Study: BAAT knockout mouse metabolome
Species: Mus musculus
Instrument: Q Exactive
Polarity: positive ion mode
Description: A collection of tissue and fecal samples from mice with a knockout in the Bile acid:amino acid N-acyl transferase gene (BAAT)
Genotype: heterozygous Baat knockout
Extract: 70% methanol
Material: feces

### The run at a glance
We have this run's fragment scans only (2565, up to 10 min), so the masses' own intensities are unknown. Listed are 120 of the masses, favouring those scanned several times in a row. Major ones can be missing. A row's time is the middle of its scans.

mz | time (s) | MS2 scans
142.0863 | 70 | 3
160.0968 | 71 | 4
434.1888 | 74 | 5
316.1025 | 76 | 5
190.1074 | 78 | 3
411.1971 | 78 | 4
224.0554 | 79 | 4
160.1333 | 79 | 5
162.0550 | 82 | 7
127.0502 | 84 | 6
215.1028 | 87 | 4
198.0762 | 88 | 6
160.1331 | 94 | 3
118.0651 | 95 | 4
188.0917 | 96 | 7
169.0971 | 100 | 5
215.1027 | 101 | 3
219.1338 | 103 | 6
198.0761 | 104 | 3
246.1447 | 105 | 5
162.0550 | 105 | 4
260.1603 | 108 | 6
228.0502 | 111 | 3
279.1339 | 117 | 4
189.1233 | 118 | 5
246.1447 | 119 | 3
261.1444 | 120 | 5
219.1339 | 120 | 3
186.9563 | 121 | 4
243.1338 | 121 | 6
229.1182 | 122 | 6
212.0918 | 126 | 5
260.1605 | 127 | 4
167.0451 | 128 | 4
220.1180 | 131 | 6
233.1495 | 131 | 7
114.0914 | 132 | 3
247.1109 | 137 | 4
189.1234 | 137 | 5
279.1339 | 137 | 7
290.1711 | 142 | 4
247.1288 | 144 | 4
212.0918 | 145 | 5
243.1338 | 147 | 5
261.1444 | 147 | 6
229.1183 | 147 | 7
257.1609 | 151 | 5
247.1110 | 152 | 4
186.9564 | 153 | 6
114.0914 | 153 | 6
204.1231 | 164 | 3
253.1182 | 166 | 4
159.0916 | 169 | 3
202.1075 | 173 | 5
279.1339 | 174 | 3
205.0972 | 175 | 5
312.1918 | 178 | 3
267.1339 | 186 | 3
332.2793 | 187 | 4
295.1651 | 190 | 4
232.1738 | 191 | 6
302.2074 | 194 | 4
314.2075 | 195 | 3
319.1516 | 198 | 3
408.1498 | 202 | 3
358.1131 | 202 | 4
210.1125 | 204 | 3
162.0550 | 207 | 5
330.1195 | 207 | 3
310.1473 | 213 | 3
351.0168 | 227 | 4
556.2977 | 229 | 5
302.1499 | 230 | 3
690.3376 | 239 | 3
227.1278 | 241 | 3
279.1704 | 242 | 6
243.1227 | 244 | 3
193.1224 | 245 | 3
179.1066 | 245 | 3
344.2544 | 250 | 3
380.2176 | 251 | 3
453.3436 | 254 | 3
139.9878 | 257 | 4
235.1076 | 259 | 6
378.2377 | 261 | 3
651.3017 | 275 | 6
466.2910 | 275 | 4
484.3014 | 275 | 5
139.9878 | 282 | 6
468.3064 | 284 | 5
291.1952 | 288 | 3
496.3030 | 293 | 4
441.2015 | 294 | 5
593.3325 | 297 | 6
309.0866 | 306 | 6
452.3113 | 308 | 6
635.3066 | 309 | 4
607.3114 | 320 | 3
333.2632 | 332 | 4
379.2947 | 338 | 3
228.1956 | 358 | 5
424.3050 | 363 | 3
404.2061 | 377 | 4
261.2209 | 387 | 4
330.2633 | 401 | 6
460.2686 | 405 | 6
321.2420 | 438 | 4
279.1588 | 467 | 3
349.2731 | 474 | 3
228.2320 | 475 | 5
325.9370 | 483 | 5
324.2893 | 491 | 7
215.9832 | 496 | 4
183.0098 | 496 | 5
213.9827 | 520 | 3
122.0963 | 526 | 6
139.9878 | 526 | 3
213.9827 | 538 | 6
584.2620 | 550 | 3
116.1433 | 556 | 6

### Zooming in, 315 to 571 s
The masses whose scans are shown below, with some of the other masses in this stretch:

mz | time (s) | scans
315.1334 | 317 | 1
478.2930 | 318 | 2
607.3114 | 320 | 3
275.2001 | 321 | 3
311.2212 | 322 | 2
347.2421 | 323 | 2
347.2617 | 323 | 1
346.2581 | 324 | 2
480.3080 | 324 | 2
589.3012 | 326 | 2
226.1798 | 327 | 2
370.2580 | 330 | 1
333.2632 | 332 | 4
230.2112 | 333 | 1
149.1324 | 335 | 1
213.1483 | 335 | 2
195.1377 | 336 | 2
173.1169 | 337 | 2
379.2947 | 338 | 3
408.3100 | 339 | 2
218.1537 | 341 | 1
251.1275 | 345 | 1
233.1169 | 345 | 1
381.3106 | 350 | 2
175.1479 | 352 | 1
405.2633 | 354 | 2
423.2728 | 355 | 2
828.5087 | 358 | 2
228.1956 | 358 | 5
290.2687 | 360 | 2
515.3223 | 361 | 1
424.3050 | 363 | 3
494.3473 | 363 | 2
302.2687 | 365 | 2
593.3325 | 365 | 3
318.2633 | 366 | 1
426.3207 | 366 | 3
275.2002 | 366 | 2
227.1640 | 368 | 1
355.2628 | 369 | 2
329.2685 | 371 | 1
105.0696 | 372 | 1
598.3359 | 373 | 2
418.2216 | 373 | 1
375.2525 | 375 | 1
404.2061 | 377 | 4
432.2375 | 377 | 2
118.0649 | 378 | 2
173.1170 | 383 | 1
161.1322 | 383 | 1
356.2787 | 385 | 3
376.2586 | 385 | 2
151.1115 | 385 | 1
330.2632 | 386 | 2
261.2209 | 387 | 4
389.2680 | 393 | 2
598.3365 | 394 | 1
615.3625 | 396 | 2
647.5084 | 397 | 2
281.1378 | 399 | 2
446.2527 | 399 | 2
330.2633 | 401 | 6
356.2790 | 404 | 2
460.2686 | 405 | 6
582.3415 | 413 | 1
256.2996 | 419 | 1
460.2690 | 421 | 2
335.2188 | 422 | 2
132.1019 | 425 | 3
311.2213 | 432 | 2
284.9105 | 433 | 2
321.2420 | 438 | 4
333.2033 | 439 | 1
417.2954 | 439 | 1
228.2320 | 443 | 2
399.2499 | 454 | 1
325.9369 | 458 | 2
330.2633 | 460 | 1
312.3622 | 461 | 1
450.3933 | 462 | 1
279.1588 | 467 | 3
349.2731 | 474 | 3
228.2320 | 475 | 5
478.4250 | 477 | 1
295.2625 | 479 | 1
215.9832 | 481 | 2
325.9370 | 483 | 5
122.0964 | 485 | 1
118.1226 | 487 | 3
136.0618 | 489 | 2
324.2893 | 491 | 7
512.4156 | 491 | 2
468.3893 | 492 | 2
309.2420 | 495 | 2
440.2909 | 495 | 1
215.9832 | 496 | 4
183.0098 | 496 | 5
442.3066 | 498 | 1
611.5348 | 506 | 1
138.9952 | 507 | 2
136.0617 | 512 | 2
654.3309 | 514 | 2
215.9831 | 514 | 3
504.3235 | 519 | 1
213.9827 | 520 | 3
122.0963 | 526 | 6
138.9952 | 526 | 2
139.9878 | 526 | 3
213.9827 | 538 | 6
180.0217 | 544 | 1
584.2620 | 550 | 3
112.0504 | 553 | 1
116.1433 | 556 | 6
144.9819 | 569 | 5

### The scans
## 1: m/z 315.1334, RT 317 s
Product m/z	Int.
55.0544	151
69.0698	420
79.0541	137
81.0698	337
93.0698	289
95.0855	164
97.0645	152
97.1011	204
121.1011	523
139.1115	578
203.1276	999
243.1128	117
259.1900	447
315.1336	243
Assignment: Likely formula C17H18N2O4 ([M+H]+, ion C17H19N2O4+). This scan alone may not settle the call.
Chance of each structure for C17H18N2O4 [M+H]+: 0.09 C=CC1=C(C)C(=O)NC1=Cc1[nH]c(C=O)c(CCC(=O)O)c1C; 0.05 C=CC1=C(C)C(=Cc2[nH]c(C=O)c(CCC(=O)O)c2C)NC1=O; 0.86 not listed
Peak formulas, by exact mass: m/z 315.1336 C17H19N2O4+ (precursor); m/z 243.1128 C14H15N2O2+ (loss of C3H4O2); m/z 139.1115 C9H15O+ (loss of C8H4N2O3); m/z 121.1011 C9H13+ (loss of C8H6N2O4); m/z 97.1011 C7H13+; m/z 97.0645 C6H9O+; m/z 95.0855 C7H11+; m/z 93.0698 C7H9+; m/z 81.0698 C6H9+; m/z 79.0541 C6H7+; m/z 69.0698 C5H9+; m/z 55.0544 C4H7+

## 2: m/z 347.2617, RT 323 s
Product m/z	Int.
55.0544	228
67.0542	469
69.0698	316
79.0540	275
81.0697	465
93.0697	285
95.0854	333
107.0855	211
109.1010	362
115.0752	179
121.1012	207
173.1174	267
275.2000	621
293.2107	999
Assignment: Likely formula C18H32O5 ([M+NH4]+, ion C18H36NO5+). What was isolated is the M+1 isotope of that ion.

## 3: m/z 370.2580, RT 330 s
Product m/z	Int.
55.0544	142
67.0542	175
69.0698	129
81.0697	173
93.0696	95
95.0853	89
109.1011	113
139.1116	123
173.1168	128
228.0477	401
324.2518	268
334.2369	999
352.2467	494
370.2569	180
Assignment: Ion formula C20H36NO5+; adduct and structure open.
Peak formulas, by exact mass: m/z 370.2569 C20H36NO5+ (precursor); m/z 352.2467 C20H34NO4+ (loss of H2O); m/z 334.2369 C20H32NO3+ (loss of 2 H2O); m/z 324.2518 C19H34NO3+ (loss of CH2O2); m/z 173.1168 C9H17O3+ (loss of C11H19NO2); m/z 139.1116 C9H15O+; m/z 109.1011 C8H13+; m/z 95.0853 C7H11+; m/z 93.0696 C7H9+; m/z 81.0697 C6H9+; m/z 69.0698 C5H9+; m/z 67.0542 C5H7+; m/z 55.0544 C4H7+

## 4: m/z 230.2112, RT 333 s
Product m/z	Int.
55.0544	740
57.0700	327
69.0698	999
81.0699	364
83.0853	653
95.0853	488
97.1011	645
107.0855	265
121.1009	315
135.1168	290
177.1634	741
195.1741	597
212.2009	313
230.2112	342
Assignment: Likely formula C13H27NO2 ([M+H]+, ion C13H28NO2+).
Chance of each structure for C13H27NO2 [M+H]+: 0.07 NC(=O)CCCCCCCCCCCCO (in silico); 0.05 13-amino-tridecanoic acid, NCCCCCCCCCCCCC(=O)O; 0.05 12-aminotridecanoic acid, CC(N)CCCCCCCCCCC(=O)O; 0.83 not listed
Peak formulas, by exact mass: m/z 230.2112 C13H28NO2+ (precursor); m/z 212.2009 C13H26NO+ (loss of H2O); m/z 195.1741 C13H23O+ (loss of H2O + NH3); m/z 177.1634 C13H21+ (loss of 2 H2O + NH3); m/z 135.1168 C10H15+; m/z 121.1009 C9H13+; m/z 107.0855 C8H11+; m/z 97.1011 C7H13+ (loss of C6H15NO2); m/z 95.0853 C7H11+; m/z 83.0853 C6H11+ (loss of C7H17NO2); m/z 81.0699 C6H9+; m/z 69.0698 C5H9+ (loss of C8H19NO2); m/z 57.0700 C4H9+ (loss of C9H19NO2); m/z 55.0544 C4H7+ (loss of C9H21NO2)

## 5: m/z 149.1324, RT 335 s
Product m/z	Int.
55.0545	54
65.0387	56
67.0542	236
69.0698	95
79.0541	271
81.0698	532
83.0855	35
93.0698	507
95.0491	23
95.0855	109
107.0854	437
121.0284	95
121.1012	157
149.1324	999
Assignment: Ion formula C11H17+; adduct and structure open.
Peak formulas, by exact mass: m/z 149.1324 C11H17+ (precursor); m/z 121.1012 C9H13+ (loss of C2H4); m/z 107.0854 C8H11+ (loss of C3H6); m/z 95.0855 C7H11+ (loss of C4H6); m/z 93.0698 C7H9+ (loss of C4H8); m/z 83.0855 C6H11+ (loss of C5H6); m/z 81.0698 C6H9+ (loss of C5H8); m/z 79.0541 C6H7+ (loss of C5H10); m/z 69.0698 C5H9+ (loss of C6H8); m/z 67.0542 C5H7+ (loss of C6H10); m/z 65.0387 C5H5+ (loss of C6H12); m/z 55.0545 C4H7+ (loss of C7H10)

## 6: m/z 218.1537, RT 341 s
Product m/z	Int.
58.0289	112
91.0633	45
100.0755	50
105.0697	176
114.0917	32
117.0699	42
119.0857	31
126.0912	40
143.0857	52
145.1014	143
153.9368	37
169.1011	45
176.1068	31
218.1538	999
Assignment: Likely formula C14H19NO ([M+H]+, ion C14H20NO+).
Peak formulas, by exact mass: m/z 218.1538 C14H20NO+ (precursor); m/z 176.1068 C11H14NO+ (loss of C3H6); m/z 169.1011 C13H13+; m/z 145.1014 C11H13+ (loss of C3H7NO); m/z 143.0857 C11H11+ (loss of C3H9NO); m/z 126.0912 C7H12NO+ (loss of C7H8); m/z 119.0857 C9H11+ (loss of C5H9NO); m/z 117.0699 C9H9+ (loss of C5H11NO); m/z 114.0917 C6H12NO+ (loss of C8H8); m/z 105.0697 C8H9+ (loss of C6H11NO); m/z 100.0755 C5H10NO+ (loss of C9H10); m/z 58.0289 C2H4NO+ (loss of C12H16)

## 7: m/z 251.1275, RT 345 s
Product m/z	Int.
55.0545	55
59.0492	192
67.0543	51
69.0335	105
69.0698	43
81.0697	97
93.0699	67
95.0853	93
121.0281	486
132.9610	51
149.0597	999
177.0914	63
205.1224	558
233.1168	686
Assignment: Likely formula C14H18O4 ([M+H]+, ion C14H19O4+). Class: Organooxygen compounds.
Chance of each structure for C14H18O4 [M+H]+: 0.22 5-(4-ethoxyphenyl)-3-methyl-5-oxopentanoic acid, CCOc1ccc(C(=O)CC(C)CC(=O)O)cc1; 0.17 6-(4-ethoxyphenyl)-6-oxohexanoic acid, CCOc1ccc(C(=O)CCCCC(=O)O)cc1; 0.61 not listed
Peak formulas, by exact mass: m/z 233.1168 C14H17O3+ (loss of H2O); m/z 205.1224 C13H17O2+ (loss of CH2O2); m/z 177.0914 C11H13O2+ (loss of C3H6O2); m/z 149.0597 C9H9O2+ (loss of C5H10O2); m/z 121.0281 C7H5O2+ (loss of C7H14O2); m/z 95.0853 C7H11+ (loss of C7H8O4); m/z 93.0699 C7H9+ (loss of C7H10O4); m/z 81.0697 C6H9+ (loss of C8H10O4); m/z 69.0698 C5H9+ (loss of C9H10O4); m/z 69.0335 C4H5O+ (loss of C10H14O3); m/z 67.0543 C5H7+ (loss of C9H12O4); m/z 59.0492 C3H7O+ (loss of C11H12O3); m/z 55.0545 C4H7+ (loss of C10H12O4)

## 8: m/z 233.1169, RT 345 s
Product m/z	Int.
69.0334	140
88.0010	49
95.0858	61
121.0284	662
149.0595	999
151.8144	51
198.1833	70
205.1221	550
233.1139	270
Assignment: Appears at about the same time as scan 7, and together they fit one molecule, C14H18O4, as [M+H]+ there and [M+H-H2O]+ here. So this ion is probably C14H17O3+.
Peak formulas, by exact mass: m/z 205.1221 C13H17O2+ (loss of CO); m/z 149.0595 C9H9O2+ (loss of C5H8O); m/z 121.0284 C7H5O2+ (loss of C7H12O); m/z 95.0858 C7H11+ (loss of C7H6O3); m/z 69.0334 C4H5O+ (loss of C10H12O2)

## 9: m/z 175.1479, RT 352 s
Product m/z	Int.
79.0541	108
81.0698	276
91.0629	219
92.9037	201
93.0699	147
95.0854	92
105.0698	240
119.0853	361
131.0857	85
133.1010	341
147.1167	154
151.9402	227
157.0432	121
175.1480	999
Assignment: Ion formula C13H19+; adduct and structure open.
Chance of each structure for C13H20O [M+H-H2O]+: 0.06 2,4,7-Tridecatrienal, CCCCCC=CCC=CC=CC=O; 0.05 2,5,5-trimethyl-1,3,6,7-tetrahydronaphthalen-2-ol, CC1(O)CC=C2C(=CCCC2(C)C)C1; 0.89 not listed
Peak formulas, by exact mass: m/z 175.1480 C13H19+ (precursor); m/z 147.1167 C11H15+ (loss of C2H4); m/z 133.1010 C10H13+ (loss of C3H6); m/z 131.0857 C10H11+ (loss of C3H8); m/z 119.0853 C9H11+ (loss of C4H8); m/z 105.0698 C8H9+ (loss of C5H10); m/z 95.0854 C7H11+ (loss of C6H8); m/z 93.0699 C7H9+ (loss of C6H10); m/z 81.0698 C6H9+ (loss of C7H10); m/z 79.0541 C6H7+ (loss of C7H12)

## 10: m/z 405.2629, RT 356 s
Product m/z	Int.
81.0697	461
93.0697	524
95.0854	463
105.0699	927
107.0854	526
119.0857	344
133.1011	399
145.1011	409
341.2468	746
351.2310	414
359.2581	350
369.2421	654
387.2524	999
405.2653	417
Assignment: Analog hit: cholic acid | CC(CCC(=O)O)C1CCC2C3C(O)CC4CC(O)CCC4(C)C3CC(O)C12C | [M+H-H2O]+ | delta +13.9793 | +O -H2. That gives C24H37O5+. The scaffold is a hypothesis.
Peak formulas, by exact mass: m/z 405.2653 C24H37O5+ (precursor); m/z 387.2524 C24H35O4+ (loss of H2O); m/z 369.2421 C24H33O3+ (loss of 2 H2O); m/z 351.2310 C24H31O2+ (loss of 3 H2O); m/z 145.1011 C11H13+; m/z 133.1011 C10H13+; m/z 119.0857 C9H11+; m/z 107.0854 C8H11+; m/z 105.0699 C8H9+; m/z 95.0854 C7H11+; m/z 93.0697 C7H9+; m/z 81.0697 C6H9+

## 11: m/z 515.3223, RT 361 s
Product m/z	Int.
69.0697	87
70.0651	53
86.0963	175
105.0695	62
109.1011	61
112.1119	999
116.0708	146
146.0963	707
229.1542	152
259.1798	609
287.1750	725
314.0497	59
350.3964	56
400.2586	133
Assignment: Likely formula C28H42N4O5 ([M+H]+, ion C28H43N4O5+).
Peak formulas, by exact mass: m/z 400.2586 C23H34N3O3+ (loss of C5H9NO2); m/z 287.1750 C17H23N2O2+; m/z 259.1798 C16H23N2O+; m/z 229.1542 C11H21N2O3+; m/z 146.0963 C10H12N+; m/z 116.0708 C5H10NO2+; m/z 112.1119 C7H14N+; m/z 109.1011 C8H13+; m/z 105.0695 C8H9+; m/z 86.0963 C5H12N+; m/z 70.0651 C4H8N+; m/z 69.0697 C5H9+

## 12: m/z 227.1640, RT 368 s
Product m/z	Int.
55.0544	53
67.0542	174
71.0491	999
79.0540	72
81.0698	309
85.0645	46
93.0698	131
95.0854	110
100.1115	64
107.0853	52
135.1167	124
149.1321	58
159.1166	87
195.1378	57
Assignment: Ion formula C13H23O3+; adduct and structure open. Class: Fatty Acyls.
Peak formulas, by exact mass: m/z 195.1378 C12H19O2+ (loss of CH4O); m/z 159.1166 C12H15+; m/z 149.1321 C11H17+ (loss of C2H6O3); m/z 135.1167 C10H15+ (loss of C3H8O3); m/z 107.0853 C8H11+ (loss of C5H12O3); m/z 95.0854 C7H11+ (loss of C6H12O3); m/z 93.0698 C7H9+ (loss of C6H14O3); m/z 85.0645 C5H9O+ (loss of C8H14O2); m/z 81.0698 C6H9+ (loss of C7H14O3); m/z 79.0540 C6H7+ (loss of C7H16O3); m/z 71.0491 C4H7O+ (loss of C9H16O2); m/z 67.0542 C5H7+ (loss of C8H16O3); m/z 55.0544 C4H7+ (loss of C9H16O3)

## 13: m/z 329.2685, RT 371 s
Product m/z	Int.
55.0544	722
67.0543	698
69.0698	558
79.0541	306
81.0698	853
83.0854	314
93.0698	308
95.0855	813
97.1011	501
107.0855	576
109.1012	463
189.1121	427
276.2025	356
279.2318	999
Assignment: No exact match. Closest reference: FA 18:1;O2 ([M+H]+ 315.2530), shifted by +14.0157 (+CH2). Likely C19H36O4, observed as [M+H]+. The formula is firmer than the structure.
Peak formulas, by exact mass: m/z 279.2318 C18H31O2+; m/z 109.1012 C8H13+; m/z 107.0855 C8H11+; m/z 97.1011 C7H13+; m/z 95.0855 C7H11+; m/z 93.0698 C7H9+; m/z 83.0854 C6H11+; m/z 81.0698 C6H9+; m/z 79.0541 C6H7+; m/z 69.0698 C5H9+; m/z 67.0543 C5H7+; m/z 55.0544 C4H7+

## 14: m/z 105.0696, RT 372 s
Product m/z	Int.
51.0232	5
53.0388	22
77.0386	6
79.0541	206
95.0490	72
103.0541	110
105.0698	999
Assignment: Ion formula C8H9+; adduct and structure open.
Peak formulas, by exact mass: m/z 105.0698 C8H9+ (precursor); m/z 79.0541 C6H7+ (loss of C2H2); m/z 53.0388 C4H5+ (loss of C4H4)

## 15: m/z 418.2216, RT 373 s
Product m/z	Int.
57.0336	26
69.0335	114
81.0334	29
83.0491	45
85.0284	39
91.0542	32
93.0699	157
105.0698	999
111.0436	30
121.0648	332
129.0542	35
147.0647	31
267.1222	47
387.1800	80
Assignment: Level 4: C23H32NO6+.
Peak formulas, by exact mass: m/z 387.1800 C22H27O6+ (loss of CH5N); m/z 267.1222 C14H19O5+ (loss of C9H13NO); m/z 121.0648 C8H9O+; m/z 105.0698 C8H9+; m/z 93.0699 C7H9+; m/z 83.0491 C5H7O+; m/z 69.0335 C4H5O+

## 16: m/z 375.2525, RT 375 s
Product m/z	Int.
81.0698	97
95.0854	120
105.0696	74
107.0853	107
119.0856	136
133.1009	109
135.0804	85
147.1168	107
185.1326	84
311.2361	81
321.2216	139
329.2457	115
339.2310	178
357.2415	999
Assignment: Likely formula C23H34O4 ([M+H]+, ion C23H35O4+).
Chance of each structure for C23H34O4 [M+H]+: 0.08 Digitoxigenin, CC12CCC(O)CC1CCC1C2CCC2(C)C(C3=CC(=O)OC3)CCC12O; 0.07 CC12CCC(O)CC1CCC1C2CCC2(C)C1CC(O)C2C1=CC(=O)OC1; 0.04 CC12CCC(O)CC1CCC1C2CCC2(C)C(C3=CCOC3=O)CCC12O; 0.03 CC12CCC(O)CC1CCC1C2CCC2(C)C3CCC12OC1OC(=O)CC13; 0.78 not listed
Peak formulas, by exact mass: m/z 357.2415 C23H33O3+ (loss of H2O); m/z 339.2310 C23H31O2+ (loss of 2 H2O); m/z 321.2216 C23H29O+ (loss of 3 H2O); m/z 311.2361 C22H31O+ (loss of CH2O2 + H2O); m/z 185.1326 C14H17+ (loss of C9H18O4); m/z 147.1168 C11H15+; m/z 135.0804 C9H11O+; m/z 133.1009 C10H13+; m/z 119.0856 C9H11+; m/z 107.0853 C8H11+; m/z 105.0696 C8H9+; m/z 95.0854 C7H11+; m/z 81.0698 C6H9+

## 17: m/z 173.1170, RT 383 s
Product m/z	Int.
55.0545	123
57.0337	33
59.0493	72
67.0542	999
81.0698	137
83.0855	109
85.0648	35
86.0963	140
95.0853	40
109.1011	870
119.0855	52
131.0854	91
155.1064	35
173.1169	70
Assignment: Mass differences fit CH2O2 + H2O to 109.1011. By mass alone: 109.1011 C8H13+, 83.0855 C6H11+, 81.0698 C6H9+, 67.0542 C5H7+, 59.0493 C3H7O+, 55.0545 C4H7+.

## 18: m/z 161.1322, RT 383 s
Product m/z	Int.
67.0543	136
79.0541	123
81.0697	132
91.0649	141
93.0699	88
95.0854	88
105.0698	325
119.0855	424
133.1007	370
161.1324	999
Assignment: Ion formula C12H17+; adduct and structure open.
Peak formulas, by exact mass: m/z 161.1324 C12H17+ (precursor); m/z 133.1007 C10H13+ (loss of C2H4); m/z 119.0855 C9H11+ (loss of C3H6); m/z 105.0698 C8H9+ (loss of C4H8); m/z 95.0854 C7H11+ (loss of C5H6); m/z 93.0699 C7H9+ (loss of C5H8); m/z 81.0697 C6H9+ (loss of C6H8); m/z 79.0541 C6H7+ (loss of C6H10); m/z 67.0543 C5H7+ (loss of C7H10)

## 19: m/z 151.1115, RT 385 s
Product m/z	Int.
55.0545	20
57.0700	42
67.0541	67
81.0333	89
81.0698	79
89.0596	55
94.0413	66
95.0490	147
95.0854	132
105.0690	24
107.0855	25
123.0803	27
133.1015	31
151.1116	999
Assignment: Ion formula C10H15O+; adduct and structure open.
Peak formulas, by exact mass: m/z 151.1116 C10H15O+ (precursor); m/z 133.1015 C10H13+ (loss of H2O); m/z 123.0803 C8H11O+ (loss of C2H4); m/z 107.0855 C8H11+ (loss of C2H4O); m/z 105.0690 C8H9+ (loss of C2H6O); m/z 95.0854 C7H11+ (loss of C3H4O); m/z 95.0490 C6H7O+ (loss of C4H8); m/z 94.0413 C6H6O+•; m/z 81.0698 C6H9+ (loss of C4H6O); m/z 81.0333 C5H5O+ (loss of C5H10); m/z 67.0541 C5H7+ (loss of C5H8O); m/z 57.0700 C4H9+ (loss of C6H6O); m/z 55.0545 C4H7+ (loss of C6H8O)

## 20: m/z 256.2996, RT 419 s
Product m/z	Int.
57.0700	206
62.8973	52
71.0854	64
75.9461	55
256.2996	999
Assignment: Ion formula C17H38N+; adduct and structure open.
Peak formulas, by exact mass: m/z 256.2996 C17H38N+ (precursor); m/z 71.0854 C5H11+ (loss of C12H27N); m/z 57.0700 C4H9+ (loss of C13H29N)

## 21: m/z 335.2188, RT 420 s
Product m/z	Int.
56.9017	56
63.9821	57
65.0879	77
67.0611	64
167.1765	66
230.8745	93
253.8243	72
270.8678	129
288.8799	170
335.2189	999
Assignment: Ion formula C18H32NaO4+; adduct and structure open. Another ion of the same compound would help confirm this.

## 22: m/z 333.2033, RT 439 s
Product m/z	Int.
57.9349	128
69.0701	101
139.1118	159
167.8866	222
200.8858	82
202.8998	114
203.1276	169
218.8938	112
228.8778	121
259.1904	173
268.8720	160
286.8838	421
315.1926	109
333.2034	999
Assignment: Tentative composition C18H30NaO4+. This scan alone may not settle the call.

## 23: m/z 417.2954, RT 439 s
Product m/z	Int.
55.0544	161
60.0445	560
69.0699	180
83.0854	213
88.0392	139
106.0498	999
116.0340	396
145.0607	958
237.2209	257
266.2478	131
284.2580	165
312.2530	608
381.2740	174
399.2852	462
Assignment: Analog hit: 3-hydroxyhexadecanoyl serine | CCCCCCCCCCCCCC(O)CC(=O)NC(CO)C(=O)O | [M+H]+ | delta +57.0215 | +C2H3NO. That gives C21H40N2O6 ([M+H]+). The formula is firmer than the structure.
Peak formulas, by exact mass: m/z 399.2852 C21H39N2O5+ (loss of H2O); m/z 381.2740 C21H37N2O4+ (loss of 2 H2O); m/z 237.2209 C16H29O+ (loss of C5H12N2O5); m/z 145.0607 C5H9N2O3+; m/z 106.0498 C3H8NO3+; m/z 88.0392 C3H6NO2+; m/z 83.0854 C6H11+; m/z 69.0699 C5H9+; m/z 60.0445 C2H6NO+; m/z 55.0544 C4H7+

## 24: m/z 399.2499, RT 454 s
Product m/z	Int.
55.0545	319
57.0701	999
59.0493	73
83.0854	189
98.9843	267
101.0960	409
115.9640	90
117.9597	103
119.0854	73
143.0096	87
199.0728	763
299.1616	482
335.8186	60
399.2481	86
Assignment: Ion formula C18H40O7P+; adduct and structure open. Class: Organic phosphoric acids and derivatives.
Peak formulas, by exact mass: m/z 399.2481 C18H40O7P+ (precursor); m/z 299.1616 C12H28O6P+ (loss of C6H12O); m/z 199.0728 C6H16O5P+; m/z 143.0096 C2H8O5P+; m/z 119.0854 C9H11+; m/z 101.0960 C6H13O+; m/z 98.9843 H4O4P+; m/z 83.0854 C6H11+; m/z 59.0493 C3H7O+; m/z 57.0701 C4H9+; m/z 55.0545 C4H7+

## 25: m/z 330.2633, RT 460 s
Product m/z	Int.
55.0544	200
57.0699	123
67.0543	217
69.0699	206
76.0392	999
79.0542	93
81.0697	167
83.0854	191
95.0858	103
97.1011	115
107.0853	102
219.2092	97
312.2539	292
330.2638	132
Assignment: C18H35NO4, seen as [M+H]+. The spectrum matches 3-hydroxyhexadecanoyl glycine, CCCCCCCCCCCCCC(O)CC(=O)NCC(=O)O (MSI level 2). Chain, branch and double-bond positions are not determined.
Peak formulas, by exact mass: m/z 330.2638 C18H36NO4+ (precursor); m/z 312.2539 C18H34NO3+ (loss of H2O); m/z 107.0853 C8H11+; m/z 97.1011 C7H13+; m/z 95.0858 C7H11+; m/z 83.0854 C6H11+; m/z 81.0697 C6H9+; m/z 79.0542 C6H7+; m/z 76.0392 C2H6NO2+; m/z 69.0699 C5H9+; m/z 67.0543 C5H7+; m/z 57.0699 C4H9+; m/z 55.0544 C4H7+

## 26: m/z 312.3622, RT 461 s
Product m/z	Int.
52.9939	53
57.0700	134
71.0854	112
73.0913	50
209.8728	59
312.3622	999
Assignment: Ion formula C21H46N+; adduct and structure open.
Peak formulas, by exact mass: m/z 312.3622 C21H46N+ (precursor); m/z 71.0854 C5H11+; m/z 57.0700 C4H9+

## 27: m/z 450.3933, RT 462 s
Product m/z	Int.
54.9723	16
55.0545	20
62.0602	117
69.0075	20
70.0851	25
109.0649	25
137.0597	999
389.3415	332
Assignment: Ion formula C28H52NO3+; adduct and structure open.
Peak formulas, by exact mass: m/z 389.3415 C26H45O2+ (loss of C2H7NO); m/z 137.0597 C8H9O2+; m/z 62.0602 C2H8NO+

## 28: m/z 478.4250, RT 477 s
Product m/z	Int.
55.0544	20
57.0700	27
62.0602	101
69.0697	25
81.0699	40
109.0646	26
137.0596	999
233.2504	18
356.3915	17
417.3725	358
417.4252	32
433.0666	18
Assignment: Tentative composition C30H56NO3+.
Peak formulas, by exact mass: m/z 417.3725 C28H49O2+ (loss of C2H7NO); m/z 137.0596 C8H9O2+; m/z 62.0602 C2H8NO+

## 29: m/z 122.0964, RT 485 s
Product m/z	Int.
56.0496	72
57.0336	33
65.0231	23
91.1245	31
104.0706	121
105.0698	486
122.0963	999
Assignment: Tentatively Phenethylamine, NCCc1ccccc1 (C8H11N, [M+H]+). Class: Benzene and substituted derivatives.
Chance of each structure for C8H11N [M+H]+: 0.54 Phenethylamine, NCCc1ccccc1; 0.04 2,6-Xylidine, Cc1cccc(C)c1N; 0.42 not listed
Peak formulas, by exact mass: m/z 122.0963 C8H12N+ (precursor); m/z 105.0698 C8H9+ (loss of NH3); m/z 56.0496 C3H6N+ (loss of C5H6)

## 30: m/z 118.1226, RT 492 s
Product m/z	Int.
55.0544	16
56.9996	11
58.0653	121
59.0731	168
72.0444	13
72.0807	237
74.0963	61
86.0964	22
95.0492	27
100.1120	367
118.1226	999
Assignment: Tentatively N,N-Diethylethanolamine, CCN(CC)CCO (C6H15NO, [M+H]+). Class: Organonitrogen compounds.
Chance of each structure for C6H15NO [M+H]+: 0.60 N,N-Diethylethanolamine, CCN(CC)CCO; 0.40 not listed
Peak formulas, by exact mass: m/z 118.1226 C6H16NO+ (precursor); m/z 100.1120 C6H14N+ (loss of H2O); m/z 86.0964 C5H12N+ (loss of CH4O); m/z 74.0963 C4H12N+ (loss of C2H4O); m/z 72.0807 C4H10N+ (loss of C2H6O); m/z 58.0653 C3H8N+ (loss of C3H8O); m/z 55.0544 C4H7+

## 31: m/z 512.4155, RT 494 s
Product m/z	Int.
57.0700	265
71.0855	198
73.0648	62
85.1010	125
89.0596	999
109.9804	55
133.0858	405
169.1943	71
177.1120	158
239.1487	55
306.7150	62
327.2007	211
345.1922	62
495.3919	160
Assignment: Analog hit: Polidocanol | CCCCCCCCCCCCOCCOCCOCCOCCOCCOCCOCCOCCOCCO | [M+NH4]+ | delta -88.0524 | -C4H8O2. Likely C26H54O8, observed as [M+NH4]+. Treat the relationship as a lead only.
Peak formulas, by exact mass: m/z 327.2007 C14H31O8+ (loss of C12H27N); m/z 239.1487 C10H23O6+; m/z 177.1120 C8H17O4+; m/z 169.1943 C12H25+; m/z 133.0858 C6H13O3+; m/z 89.0596 C4H9O2+; m/z 85.1010 C6H13+; m/z 73.0648 C4H9O+; m/z 71.0855 C5H11+; m/z 57.0700 C4H9+

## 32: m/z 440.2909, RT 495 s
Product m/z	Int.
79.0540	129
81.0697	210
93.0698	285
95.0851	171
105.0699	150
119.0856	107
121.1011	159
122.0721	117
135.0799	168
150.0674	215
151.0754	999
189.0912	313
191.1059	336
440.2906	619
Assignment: Tentative formulas, best first: C26H38N3O3+ 0.81; C24H43NO4P+ 0.18. If right, neutral C26H37N3O3, [M+H]+. Assuming C26H38N3O3+: assigned product ions: 191.1059 C12H15O2+, 189.0912 C12H13O2+, 151.0754 C9H11O2+, 135.0799 C9H11O+, 121.1011 C9H13+, 119.0856 C9H11+, 105.0699 C8H9+, 95.0851 C7H11+, 93.0698 C7H9+, 81.0697 C6H9+, 79.0540 C6H7+.

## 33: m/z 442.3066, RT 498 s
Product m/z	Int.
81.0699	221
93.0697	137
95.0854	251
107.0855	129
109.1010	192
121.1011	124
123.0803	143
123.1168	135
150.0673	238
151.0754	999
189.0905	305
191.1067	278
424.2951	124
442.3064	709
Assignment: Best formula C26H39N3O3 as [M+H]+; not identified further.
Peak formulas, by exact mass: m/z 442.3064 C26H40N3O3+ (precursor); m/z 424.2951 C26H38N3O2+ (loss of H2O); m/z 191.1067 C12H15O2+; m/z 189.0905 C12H13O2+; m/z 151.0754 C9H11O2+; m/z 150.0673 C9H10O2+•; m/z 123.1168 C9H15+; m/z 123.0803 C8H11O+; m/z 121.1011 C9H13+; m/z 109.1010 C8H13+; m/z 107.0855 C8H11+; m/z 95.0854 C7H11+; m/z 93.0697 C7H9+; m/z 81.0699 C6H9+

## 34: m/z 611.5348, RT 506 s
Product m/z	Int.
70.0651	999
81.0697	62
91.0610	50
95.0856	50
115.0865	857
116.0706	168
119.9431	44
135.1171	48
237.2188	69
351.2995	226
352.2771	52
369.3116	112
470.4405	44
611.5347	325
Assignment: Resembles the [M+H]+ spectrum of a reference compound (CCCCCCCCCCCCCCC(=O)OC(CCCCCCC)CCCCCCC(=O)NC(CCCN)C(=O)O, m/z 597.5201); the precursor differs by +CH2. So [M+H]+ of C36H70N2O5. Treat the relationship as a lead only.
Peak formulas, by exact mass: m/z 611.5347 C36H71N2O5+ (precursor); m/z 369.3116 C21H41N2O3+; m/z 351.2995 C21H39N2O2+; m/z 116.0706 C5H10NO2+; m/z 115.0865 C5H11N2O+; m/z 70.0651 C4H8N+

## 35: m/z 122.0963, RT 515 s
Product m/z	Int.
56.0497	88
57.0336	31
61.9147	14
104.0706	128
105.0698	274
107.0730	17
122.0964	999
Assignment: Ion formula C8H12N+; adduct and structure open.
Chance of each structure for C8H11N [M+H]+: 0.50 Phenethylamine, NCCc1ccccc1; 0.50 not listed
Peak formulas, by exact mass: m/z 122.0964 C8H12N+ (precursor); m/z 105.0698 C8H9+ (loss of NH3); m/z 56.0497 C3H6N+ (loss of C5H6)

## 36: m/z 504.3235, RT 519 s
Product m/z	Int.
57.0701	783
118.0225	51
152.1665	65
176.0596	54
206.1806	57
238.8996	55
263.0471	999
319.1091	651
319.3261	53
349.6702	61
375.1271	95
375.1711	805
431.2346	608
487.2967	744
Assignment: Tentatively CC(C)(C)c1cc2c(c(C(C)(C)C)c1)OP(=O)(O)Oc1c(cc(C(C)(C)C)cc1C(C)(C)C)C2 (C29H43O4P, [M+NH4]+).
Chance of each structure for C29H43O4P [M+NH4]+: 0.60 CC(C)(C)c1cc2c(c(C(C)(C)C)c1)OP(=O)(O)Oc1c(cc(C(C)(C)C)cc1C(C)(C)C)C2; 0.40 not listed
Peak formulas, by exact mass: m/z 487.2967 C29H44O4P+ (loss of NH3); m/z 431.2346 C25H36O4P+ (loss of C4H11N); m/z 375.1711 C21H28O4P+ (loss of C8H19N); m/z 319.1091 C17H20O4P+ (loss of C12H27N); m/z 263.0471 C13H12O4P+; m/z 57.0701 C4H9+

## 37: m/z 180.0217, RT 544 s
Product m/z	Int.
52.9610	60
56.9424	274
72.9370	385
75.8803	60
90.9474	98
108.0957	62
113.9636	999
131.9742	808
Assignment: Reads as inorganic or metal-containing ion.

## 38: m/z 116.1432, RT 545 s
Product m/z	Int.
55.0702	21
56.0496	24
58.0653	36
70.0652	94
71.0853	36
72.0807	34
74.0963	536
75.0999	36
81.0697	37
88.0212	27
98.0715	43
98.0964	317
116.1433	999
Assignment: Likely formula C7H17N ([M+H]+, ion C7H18N+).
Chance of each structure for C7H17N [M+H]+: 0.10 N,N-diethylpropan-2-amine, CCN(CC)C(C)C; 0.06 CCCN(CC)CC; 0.84 not listed
Peak formulas, by exact mass: m/z 116.1433 C7H18N+ (precursor); m/z 74.0963 C4H12N+ (loss of C3H6); m/z 72.0807 C4H10N+ (loss of C3H8); m/z 71.0853 C5H11+ (loss of C2H7N); m/z 58.0653 C3H8N+ (loss of C4H10)

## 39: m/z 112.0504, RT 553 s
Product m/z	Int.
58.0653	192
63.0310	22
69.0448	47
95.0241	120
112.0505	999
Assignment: Ion formula C4H6N3O+; adduct and structure open.

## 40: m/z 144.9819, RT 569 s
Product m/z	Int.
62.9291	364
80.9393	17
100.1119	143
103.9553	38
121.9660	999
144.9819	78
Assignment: Reads as inorganic or metal-containing ion.

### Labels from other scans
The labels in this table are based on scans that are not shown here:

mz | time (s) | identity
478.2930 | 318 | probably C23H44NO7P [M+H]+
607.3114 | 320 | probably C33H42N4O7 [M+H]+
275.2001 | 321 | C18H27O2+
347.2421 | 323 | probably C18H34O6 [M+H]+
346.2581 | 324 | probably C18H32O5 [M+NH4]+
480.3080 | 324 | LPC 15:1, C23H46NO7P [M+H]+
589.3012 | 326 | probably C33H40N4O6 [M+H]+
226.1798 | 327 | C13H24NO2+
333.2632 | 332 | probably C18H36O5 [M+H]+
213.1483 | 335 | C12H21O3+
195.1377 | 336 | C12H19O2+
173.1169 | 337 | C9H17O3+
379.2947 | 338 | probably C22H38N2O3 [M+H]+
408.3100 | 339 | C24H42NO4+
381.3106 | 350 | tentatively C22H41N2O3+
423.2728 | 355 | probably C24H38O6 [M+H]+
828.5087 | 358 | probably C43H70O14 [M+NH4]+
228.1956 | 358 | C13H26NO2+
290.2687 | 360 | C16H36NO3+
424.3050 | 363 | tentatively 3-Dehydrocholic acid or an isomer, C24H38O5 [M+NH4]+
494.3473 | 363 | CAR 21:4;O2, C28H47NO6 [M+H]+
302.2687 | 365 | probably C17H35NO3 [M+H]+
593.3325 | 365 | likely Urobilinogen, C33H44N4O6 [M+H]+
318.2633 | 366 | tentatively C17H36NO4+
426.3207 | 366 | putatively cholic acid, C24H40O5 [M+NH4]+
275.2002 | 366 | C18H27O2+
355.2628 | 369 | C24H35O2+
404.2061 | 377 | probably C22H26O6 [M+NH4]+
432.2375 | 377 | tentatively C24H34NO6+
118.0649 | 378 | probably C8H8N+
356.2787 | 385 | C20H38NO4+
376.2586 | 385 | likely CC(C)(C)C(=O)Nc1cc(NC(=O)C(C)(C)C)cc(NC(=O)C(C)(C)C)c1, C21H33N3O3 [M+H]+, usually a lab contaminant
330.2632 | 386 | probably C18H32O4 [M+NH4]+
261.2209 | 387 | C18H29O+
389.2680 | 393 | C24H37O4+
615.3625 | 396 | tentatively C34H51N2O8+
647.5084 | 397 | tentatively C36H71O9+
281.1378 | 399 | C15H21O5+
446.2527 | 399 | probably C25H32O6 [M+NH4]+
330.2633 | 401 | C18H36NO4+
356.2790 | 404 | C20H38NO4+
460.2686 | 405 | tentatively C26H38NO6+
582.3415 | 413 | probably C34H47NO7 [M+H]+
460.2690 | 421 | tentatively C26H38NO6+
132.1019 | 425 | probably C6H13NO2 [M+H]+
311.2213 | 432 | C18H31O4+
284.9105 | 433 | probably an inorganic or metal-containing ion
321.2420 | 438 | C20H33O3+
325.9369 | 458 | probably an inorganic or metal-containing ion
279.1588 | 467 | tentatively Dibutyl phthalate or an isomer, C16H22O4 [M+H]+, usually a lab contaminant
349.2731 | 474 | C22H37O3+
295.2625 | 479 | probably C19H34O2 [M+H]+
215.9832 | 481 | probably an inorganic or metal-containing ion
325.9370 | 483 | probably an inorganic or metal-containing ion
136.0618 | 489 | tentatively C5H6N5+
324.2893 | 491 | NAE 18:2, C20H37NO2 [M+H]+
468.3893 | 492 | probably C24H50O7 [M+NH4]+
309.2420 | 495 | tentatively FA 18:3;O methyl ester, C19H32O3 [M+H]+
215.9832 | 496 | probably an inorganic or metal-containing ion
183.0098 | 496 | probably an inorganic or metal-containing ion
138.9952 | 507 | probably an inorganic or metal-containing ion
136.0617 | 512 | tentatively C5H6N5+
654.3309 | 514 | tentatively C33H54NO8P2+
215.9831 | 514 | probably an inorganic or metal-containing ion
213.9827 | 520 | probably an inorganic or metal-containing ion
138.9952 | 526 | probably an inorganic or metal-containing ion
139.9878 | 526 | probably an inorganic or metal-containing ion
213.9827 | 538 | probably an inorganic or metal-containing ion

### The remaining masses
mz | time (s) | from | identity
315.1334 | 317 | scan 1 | probably C17H18N2O4 [M+H]+
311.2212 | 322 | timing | probably [M+H-2H2O]+ of the molecule that gives 347.2421 (C18H34O6)
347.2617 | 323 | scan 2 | perhaps an isotope peak of C18H36NO5+
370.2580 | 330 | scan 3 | C20H36NO5+
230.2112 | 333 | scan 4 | probably C13H27NO2 [M+H]+
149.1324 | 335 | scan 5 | C11H17+
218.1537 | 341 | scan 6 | probably C14H19NO [M+H]+
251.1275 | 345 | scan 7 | probably C14H18O4 [M+H]+
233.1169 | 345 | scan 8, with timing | probably [M+H-H2O]+ of the molecule that gives 251.1275 (C14H18O4)
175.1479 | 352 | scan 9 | C13H19+
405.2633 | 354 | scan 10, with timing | probably [M+H-H2O]+ of the molecule that gives 423.2728 (C24H38O6)
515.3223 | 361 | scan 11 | probably C28H42N4O5 [M+H]+
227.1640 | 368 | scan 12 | C13H23O3+
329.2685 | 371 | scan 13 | probably C19H36O4 [M+H]+
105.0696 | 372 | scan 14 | C8H9+
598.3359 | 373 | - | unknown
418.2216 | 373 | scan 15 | C23H32NO6+
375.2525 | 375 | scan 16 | probably C23H34O4 [M+H]+
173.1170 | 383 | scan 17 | unknown
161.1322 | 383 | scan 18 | C12H17+
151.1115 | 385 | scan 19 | C10H15O+
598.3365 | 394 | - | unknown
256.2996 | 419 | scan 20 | C17H38N+
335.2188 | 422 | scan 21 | probably C18H32NaO4+
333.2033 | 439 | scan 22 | tentatively C18H30NaO4+
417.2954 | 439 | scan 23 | probably C21H40N2O6 [M+H]+
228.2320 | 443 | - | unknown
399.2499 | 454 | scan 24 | C18H40O7P+
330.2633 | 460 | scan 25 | putatively 3-hydroxyhexadecanoyl glycine or an isomer, C18H35NO4 [M+H]+
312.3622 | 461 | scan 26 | C21H46N+
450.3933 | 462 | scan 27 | C28H52NO3+
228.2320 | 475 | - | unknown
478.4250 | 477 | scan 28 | tentatively C30H56NO3+
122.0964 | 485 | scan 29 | tentatively Phenethylamine, C8H11N [M+H]+
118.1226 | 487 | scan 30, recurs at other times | tentatively N,N-Diethylethanolamine, C6H15NO [M+H]+, usually a lab contaminant (perhaps background, or a peak's tail)
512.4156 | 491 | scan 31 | probably C26H54O8 [M+NH4]+
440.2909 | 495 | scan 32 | unknown
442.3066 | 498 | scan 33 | probably C26H39N3O3 [M+H]+
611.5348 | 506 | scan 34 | probably C36H70N2O5 [M+H]+
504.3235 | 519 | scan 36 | tentatively CC(C)(C)c1cc2c(c(C(C)(C)C)c1)OP(=O)(O)Oc1c(cc(C(C)(C)C)cc1C(C)(C)C)C2, C29H43O4P [M+NH4]+, usually a lab contaminant
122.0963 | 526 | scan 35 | C8H12N+
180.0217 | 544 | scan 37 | probably an inorganic or metal-containing ion
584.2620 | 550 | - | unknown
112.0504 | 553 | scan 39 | probably C4H6N3O+
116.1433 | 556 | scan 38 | probably C7H17N [M+H]+
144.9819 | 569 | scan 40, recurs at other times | probably an inorganic or metal-containing ion (perhaps background, or a peak's tail)

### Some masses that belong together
- At 323 s, 2 masses probably come from one molecule, C18H34O6: 347.2421 [M+H]+ and 311.2212 [M+H-2H2O]+.
- At 345 s, 2 masses probably come from one molecule, C14H18O4: 251.1275 [M+H]+ and 233.1169 [M+H-H2O]+.
- At 355 s, 2 masses probably come from one molecule, C24H38O6: 423.2728 [M+H]+ and 405.2633 [M+H-H2O]+.